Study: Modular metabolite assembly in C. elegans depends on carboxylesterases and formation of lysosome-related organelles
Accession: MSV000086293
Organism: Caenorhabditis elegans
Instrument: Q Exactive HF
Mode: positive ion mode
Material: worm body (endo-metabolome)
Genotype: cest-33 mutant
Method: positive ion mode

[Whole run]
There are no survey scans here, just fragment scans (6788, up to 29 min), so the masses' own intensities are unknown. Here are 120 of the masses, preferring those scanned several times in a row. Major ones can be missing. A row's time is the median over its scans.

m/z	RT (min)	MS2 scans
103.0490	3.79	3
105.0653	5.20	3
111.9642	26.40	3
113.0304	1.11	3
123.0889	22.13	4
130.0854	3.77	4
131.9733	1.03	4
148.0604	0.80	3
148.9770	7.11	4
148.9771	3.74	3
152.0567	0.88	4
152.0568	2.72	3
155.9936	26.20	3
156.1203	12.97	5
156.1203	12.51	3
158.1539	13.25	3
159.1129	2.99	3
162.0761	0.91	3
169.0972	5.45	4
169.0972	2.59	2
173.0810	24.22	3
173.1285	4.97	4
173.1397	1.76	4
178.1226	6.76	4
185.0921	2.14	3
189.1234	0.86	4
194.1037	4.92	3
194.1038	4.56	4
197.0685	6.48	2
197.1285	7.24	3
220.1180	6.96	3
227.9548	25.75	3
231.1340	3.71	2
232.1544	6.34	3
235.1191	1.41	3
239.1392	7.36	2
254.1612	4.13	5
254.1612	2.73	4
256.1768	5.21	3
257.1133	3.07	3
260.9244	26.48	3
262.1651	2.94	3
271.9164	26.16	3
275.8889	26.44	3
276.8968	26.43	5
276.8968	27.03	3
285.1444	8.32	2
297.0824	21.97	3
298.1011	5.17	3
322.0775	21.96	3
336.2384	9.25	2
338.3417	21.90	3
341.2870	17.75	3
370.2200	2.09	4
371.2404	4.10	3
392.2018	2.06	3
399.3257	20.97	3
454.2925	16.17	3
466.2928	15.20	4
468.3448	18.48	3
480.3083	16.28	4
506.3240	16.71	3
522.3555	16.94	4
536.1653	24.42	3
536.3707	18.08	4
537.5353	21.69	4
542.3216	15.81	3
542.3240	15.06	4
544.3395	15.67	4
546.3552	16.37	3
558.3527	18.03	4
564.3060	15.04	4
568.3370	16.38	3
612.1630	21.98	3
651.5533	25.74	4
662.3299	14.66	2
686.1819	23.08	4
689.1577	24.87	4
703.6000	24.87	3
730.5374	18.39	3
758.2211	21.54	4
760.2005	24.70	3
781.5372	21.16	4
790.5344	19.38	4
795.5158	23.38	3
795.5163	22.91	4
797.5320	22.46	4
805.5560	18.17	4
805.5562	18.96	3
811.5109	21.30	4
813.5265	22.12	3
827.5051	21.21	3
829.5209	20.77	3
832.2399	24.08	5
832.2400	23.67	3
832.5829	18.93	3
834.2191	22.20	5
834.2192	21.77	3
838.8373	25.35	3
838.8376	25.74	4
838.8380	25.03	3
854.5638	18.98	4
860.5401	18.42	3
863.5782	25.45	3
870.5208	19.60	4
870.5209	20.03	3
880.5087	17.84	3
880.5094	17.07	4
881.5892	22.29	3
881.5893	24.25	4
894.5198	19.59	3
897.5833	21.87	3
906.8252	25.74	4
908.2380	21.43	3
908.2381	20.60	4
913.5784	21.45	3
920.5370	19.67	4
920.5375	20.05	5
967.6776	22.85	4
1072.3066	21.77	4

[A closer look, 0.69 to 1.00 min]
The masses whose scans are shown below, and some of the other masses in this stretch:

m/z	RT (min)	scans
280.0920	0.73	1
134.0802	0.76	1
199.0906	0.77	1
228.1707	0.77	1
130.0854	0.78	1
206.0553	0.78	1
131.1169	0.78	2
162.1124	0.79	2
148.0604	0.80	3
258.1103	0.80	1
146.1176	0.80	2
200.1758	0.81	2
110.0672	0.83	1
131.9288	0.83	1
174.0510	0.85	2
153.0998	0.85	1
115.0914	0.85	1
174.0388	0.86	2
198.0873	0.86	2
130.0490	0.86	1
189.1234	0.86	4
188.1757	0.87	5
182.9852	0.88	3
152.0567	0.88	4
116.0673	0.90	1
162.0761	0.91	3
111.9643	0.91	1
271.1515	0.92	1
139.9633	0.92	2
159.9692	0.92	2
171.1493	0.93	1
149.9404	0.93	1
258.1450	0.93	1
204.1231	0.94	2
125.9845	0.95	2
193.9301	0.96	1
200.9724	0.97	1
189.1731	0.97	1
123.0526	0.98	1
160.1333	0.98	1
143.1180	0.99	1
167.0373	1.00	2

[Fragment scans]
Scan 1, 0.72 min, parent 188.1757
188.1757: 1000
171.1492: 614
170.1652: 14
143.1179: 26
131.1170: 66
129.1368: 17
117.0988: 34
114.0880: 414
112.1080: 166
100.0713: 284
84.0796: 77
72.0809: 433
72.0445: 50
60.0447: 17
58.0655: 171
The ion is C9H22N3O+. This ion alone may not settle the call.

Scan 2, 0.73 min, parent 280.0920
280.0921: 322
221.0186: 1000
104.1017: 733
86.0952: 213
The ion is C8H20NNaO6P+. This ion alone may not settle the call.

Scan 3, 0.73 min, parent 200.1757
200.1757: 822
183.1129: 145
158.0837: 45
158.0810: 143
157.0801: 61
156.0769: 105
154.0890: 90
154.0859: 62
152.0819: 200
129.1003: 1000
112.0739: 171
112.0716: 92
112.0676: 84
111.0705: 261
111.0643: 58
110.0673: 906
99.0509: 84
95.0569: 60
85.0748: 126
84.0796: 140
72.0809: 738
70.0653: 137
Tentative composition C10H22N3O+. A better scan would help confirm this. Much of the strong signal is not assigned to this ion.

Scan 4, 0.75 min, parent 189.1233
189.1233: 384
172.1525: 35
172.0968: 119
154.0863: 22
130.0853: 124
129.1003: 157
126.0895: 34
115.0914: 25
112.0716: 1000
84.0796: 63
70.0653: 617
The ion is C8H17N2O3+. A better scan would help confirm this.

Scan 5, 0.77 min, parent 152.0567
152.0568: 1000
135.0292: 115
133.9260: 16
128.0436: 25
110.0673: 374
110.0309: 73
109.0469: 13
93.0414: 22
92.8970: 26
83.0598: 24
The ion is C5H6N5O+.

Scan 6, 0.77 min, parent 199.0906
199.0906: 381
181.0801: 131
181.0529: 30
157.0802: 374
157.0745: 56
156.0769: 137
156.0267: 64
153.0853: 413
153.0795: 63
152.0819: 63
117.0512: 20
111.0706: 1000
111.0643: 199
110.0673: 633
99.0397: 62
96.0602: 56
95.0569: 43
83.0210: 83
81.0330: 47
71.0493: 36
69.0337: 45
The ion is C8H12N3O3+. What was isolated is the M+1 isotope of that ion.

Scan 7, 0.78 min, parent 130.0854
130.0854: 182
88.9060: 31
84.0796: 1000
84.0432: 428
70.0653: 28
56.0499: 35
Mass differences fit CH2O2 to 84.0796, C2H6O to 84.0432. No confident formula. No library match.

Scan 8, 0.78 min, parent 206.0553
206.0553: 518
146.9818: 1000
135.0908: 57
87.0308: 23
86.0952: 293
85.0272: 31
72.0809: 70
The ion is C5H14NNaO4P+.

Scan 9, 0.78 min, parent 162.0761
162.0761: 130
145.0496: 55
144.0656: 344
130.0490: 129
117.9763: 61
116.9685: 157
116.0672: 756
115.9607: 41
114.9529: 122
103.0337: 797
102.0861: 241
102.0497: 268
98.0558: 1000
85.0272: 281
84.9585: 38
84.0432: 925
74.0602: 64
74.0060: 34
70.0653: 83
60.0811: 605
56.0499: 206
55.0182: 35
The ion is C6H12NO4+. A better scan would help confirm this.

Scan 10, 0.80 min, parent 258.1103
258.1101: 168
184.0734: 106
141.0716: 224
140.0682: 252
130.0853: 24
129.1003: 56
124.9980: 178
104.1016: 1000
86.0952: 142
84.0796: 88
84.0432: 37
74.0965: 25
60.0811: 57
Tentative composition C8H21NO6P+. The call may need more than this one scan. Much of the strong signal is not assigned to this ion.

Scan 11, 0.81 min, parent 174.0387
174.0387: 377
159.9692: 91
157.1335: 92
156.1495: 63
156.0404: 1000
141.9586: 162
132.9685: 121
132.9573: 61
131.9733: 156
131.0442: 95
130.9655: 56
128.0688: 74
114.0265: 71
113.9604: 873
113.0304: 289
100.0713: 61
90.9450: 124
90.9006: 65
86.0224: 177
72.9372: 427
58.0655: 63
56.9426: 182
The ion is C5H5N5NaO+. This ion alone may not settle the call. Much of the strong signal is not assigned to this ion.

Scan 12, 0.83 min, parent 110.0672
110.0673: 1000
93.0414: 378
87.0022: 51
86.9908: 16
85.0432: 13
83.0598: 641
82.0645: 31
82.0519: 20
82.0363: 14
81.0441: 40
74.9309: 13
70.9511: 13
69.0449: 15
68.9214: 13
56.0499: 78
No confident formula. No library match.

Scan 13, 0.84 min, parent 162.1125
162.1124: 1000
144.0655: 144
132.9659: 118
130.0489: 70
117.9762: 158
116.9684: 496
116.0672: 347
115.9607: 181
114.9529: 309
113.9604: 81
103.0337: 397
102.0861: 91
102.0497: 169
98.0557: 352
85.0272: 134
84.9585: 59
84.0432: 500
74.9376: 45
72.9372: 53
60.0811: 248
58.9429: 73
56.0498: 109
The ion is C7H16NO3+. Much of the strong signal is not assigned to this ion.

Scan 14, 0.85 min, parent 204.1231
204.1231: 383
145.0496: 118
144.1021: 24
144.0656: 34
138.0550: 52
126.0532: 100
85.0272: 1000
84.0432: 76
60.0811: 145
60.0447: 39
Tentatively Acetylcarnitine, CC(=O)OC(CC(=O)O)C[N+](C)(C)C or a related isomer (C9H18NO4, [M]+). Class: Fatty Acyls.
Assigned peaks:
  m/z 60.0811 C3H10N+
  m/z 84.0432 C4H6NO+
  m/z 85.0272 C4H5O2+
  m/z 126.0532 C6H8NO2+
  m/z 204.1231 precursor

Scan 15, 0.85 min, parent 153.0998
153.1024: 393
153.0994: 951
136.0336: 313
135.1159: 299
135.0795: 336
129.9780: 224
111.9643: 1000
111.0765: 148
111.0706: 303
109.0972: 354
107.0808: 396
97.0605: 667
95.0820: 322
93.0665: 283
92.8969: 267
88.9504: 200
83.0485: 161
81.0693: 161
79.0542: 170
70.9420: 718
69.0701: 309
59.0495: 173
Tentative composition C6H14N2NaO+. This ion alone may not settle the call.

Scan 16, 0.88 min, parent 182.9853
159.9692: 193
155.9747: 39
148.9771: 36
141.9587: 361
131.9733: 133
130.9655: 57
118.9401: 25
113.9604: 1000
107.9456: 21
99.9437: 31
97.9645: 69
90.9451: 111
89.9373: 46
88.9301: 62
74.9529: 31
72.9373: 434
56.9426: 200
Reads as inorganic or metal-containing ion.

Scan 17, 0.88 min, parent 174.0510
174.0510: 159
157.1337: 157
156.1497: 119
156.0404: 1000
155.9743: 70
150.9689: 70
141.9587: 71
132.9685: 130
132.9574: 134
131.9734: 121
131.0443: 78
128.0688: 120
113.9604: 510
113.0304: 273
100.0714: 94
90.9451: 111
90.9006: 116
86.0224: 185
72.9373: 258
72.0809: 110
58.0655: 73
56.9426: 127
Tentative composition C5H8N3O4+. Much of the strong signal is not assigned to this ion.

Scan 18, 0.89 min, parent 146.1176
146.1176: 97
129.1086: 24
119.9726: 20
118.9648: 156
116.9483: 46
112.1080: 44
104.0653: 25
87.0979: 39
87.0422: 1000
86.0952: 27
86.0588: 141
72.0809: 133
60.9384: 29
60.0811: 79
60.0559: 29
The ion is C7H16NO2+. A better scan would help confirm this. Much of the strong signal is not assigned to this ion.

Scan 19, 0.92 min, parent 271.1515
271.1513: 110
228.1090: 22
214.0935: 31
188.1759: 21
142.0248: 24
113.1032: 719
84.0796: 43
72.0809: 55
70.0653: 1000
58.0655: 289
Tentative composition C10H19N6O3+. The call may need more than this one scan.
Assigned peaks:
  m/z 58.0655 C3H8N+
  m/z 70.0653 C4H8N+
  m/z 72.0809 C4H10N+
  m/z 84.0796 C5H10N+
  m/z 271.1513 precursor

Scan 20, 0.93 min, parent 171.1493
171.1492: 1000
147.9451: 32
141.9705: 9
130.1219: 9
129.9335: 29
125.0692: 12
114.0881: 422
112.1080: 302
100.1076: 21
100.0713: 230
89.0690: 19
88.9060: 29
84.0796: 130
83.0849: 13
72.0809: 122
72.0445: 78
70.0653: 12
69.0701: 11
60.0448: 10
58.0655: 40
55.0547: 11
Ion C9H19N2O+, likely [M+H]+ of C9H18N2O; structure open.

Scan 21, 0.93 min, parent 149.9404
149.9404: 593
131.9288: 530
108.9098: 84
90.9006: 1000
Reads as inorganic or metal-containing ion.

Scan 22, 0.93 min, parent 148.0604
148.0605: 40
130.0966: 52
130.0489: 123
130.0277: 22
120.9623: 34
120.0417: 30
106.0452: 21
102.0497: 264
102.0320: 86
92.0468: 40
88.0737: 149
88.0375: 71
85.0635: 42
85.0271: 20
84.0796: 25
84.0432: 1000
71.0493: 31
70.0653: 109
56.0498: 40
Tentatively glutamic acid, NC(CCC(=O)O)C(=O)O (C5H9NO4, [M+H]+). Class: Carboxylic acids and derivatives.
Assigned peaks:
  m/z 70.0653 C4H8N+ loss of CH2O4
  m/z 84.0432 C4H6NO+ loss of CH2O2 + H2O
  m/z 130.0489 C5H8NO3+ loss of H2O
  m/z 148.0605 precursor
Chance of each structure for C5H9NO4 [M+H]+:
  glutamic acid, NC(CCC(=O)O)C(=O)O, p=0.65
  N-acetylserine, CC(=O)NC(CO)C(=O)O, p=0.04
  other, p=0.31

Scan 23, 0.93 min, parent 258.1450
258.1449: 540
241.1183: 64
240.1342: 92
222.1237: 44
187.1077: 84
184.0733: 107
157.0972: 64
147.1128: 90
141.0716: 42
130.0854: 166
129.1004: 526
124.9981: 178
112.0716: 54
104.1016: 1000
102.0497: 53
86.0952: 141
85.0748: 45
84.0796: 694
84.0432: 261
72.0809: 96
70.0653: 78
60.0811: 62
Mass differences fit C5H7NO3 to 129.1004. By mass alone: 130.0854 C6H12NO2+. No confident formula. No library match.

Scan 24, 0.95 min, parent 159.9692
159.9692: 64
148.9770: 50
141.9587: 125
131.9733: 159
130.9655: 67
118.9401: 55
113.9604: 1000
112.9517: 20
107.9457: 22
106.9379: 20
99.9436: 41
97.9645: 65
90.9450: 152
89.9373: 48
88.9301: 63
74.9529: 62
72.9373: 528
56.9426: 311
Reads as inorganic or metal-containing ion.

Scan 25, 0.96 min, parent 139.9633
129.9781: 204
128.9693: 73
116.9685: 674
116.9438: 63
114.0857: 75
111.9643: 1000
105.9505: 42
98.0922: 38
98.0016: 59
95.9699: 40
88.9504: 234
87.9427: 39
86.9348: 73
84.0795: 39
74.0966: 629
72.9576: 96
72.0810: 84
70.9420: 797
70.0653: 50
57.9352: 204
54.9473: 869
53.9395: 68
Reads as inorganic or metal-containing ion.

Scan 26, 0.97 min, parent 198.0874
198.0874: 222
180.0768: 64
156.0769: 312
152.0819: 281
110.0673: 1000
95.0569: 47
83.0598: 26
[M+H]+, C8H11N3O3, CC(=O)NC(Cc1cnc[nH]1)C(=O)O, N-Acetylhistidine [level 2]

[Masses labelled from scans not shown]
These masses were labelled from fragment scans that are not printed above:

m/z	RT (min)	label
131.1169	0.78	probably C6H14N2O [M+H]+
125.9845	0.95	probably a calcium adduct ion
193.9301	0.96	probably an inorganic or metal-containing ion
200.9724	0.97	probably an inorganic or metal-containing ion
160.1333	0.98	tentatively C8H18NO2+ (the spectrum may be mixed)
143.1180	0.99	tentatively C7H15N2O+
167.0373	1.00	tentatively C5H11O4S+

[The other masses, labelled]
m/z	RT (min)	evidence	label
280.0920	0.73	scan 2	probably C8H20NNaO6P+
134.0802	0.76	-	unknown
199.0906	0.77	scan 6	perhaps an isotope peak of C8H12N3O3+
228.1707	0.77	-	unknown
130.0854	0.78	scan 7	unknown
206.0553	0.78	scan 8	probably C5H14NNaO4P+
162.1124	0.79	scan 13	probably C7H16NO3+ (the spectrum may be mixed)
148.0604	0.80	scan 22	tentatively glutamic acid, C5H9NO4 [M+H]+
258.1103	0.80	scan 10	tentatively C8H21NO6P+ (the spectrum may be mixed)
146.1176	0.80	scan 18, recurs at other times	probably C7H16NO2+ (the spectrum may be mixed) (perhaps background, or a peak's tail)
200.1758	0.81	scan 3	tentatively C10H22N3O+ (the spectrum may be mixed)
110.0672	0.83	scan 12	unknown
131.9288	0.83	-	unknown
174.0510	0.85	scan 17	tentatively C5H8N3O4+ (the spectrum may be mixed)
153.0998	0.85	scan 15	tentatively C6H14N2NaO+
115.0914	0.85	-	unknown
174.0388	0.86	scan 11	probably C5H5N5NaO+ (the spectrum may be mixed)
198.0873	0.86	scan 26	putatively N-Acetylhistidine, C8H11N3O3 [M+H]+
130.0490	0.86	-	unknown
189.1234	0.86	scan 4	probably C8H17N2O3+
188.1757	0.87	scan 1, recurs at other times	probably C9H22N3O+ (perhaps background, or a peak's tail)
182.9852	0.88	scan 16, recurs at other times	probably an inorganic or metal-containing ion (perhaps background, or a peak's tail)
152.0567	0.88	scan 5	probably C5H6N5O+
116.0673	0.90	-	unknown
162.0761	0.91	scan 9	probably C6H12NO4+
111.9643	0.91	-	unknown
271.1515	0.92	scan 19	tentatively C10H19N6O3+
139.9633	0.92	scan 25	probably an inorganic or metal-containing ion
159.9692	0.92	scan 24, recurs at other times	probably an inorganic or metal-containing ion (perhaps background, or a peak's tail)
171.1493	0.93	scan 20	probably C9H18N2O [M+H]+
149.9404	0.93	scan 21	probably an inorganic or metal-containing ion
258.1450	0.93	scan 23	unknown
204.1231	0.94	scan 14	tentatively Acetylcarnitine or an isomer, C9H18NO4 [M]+
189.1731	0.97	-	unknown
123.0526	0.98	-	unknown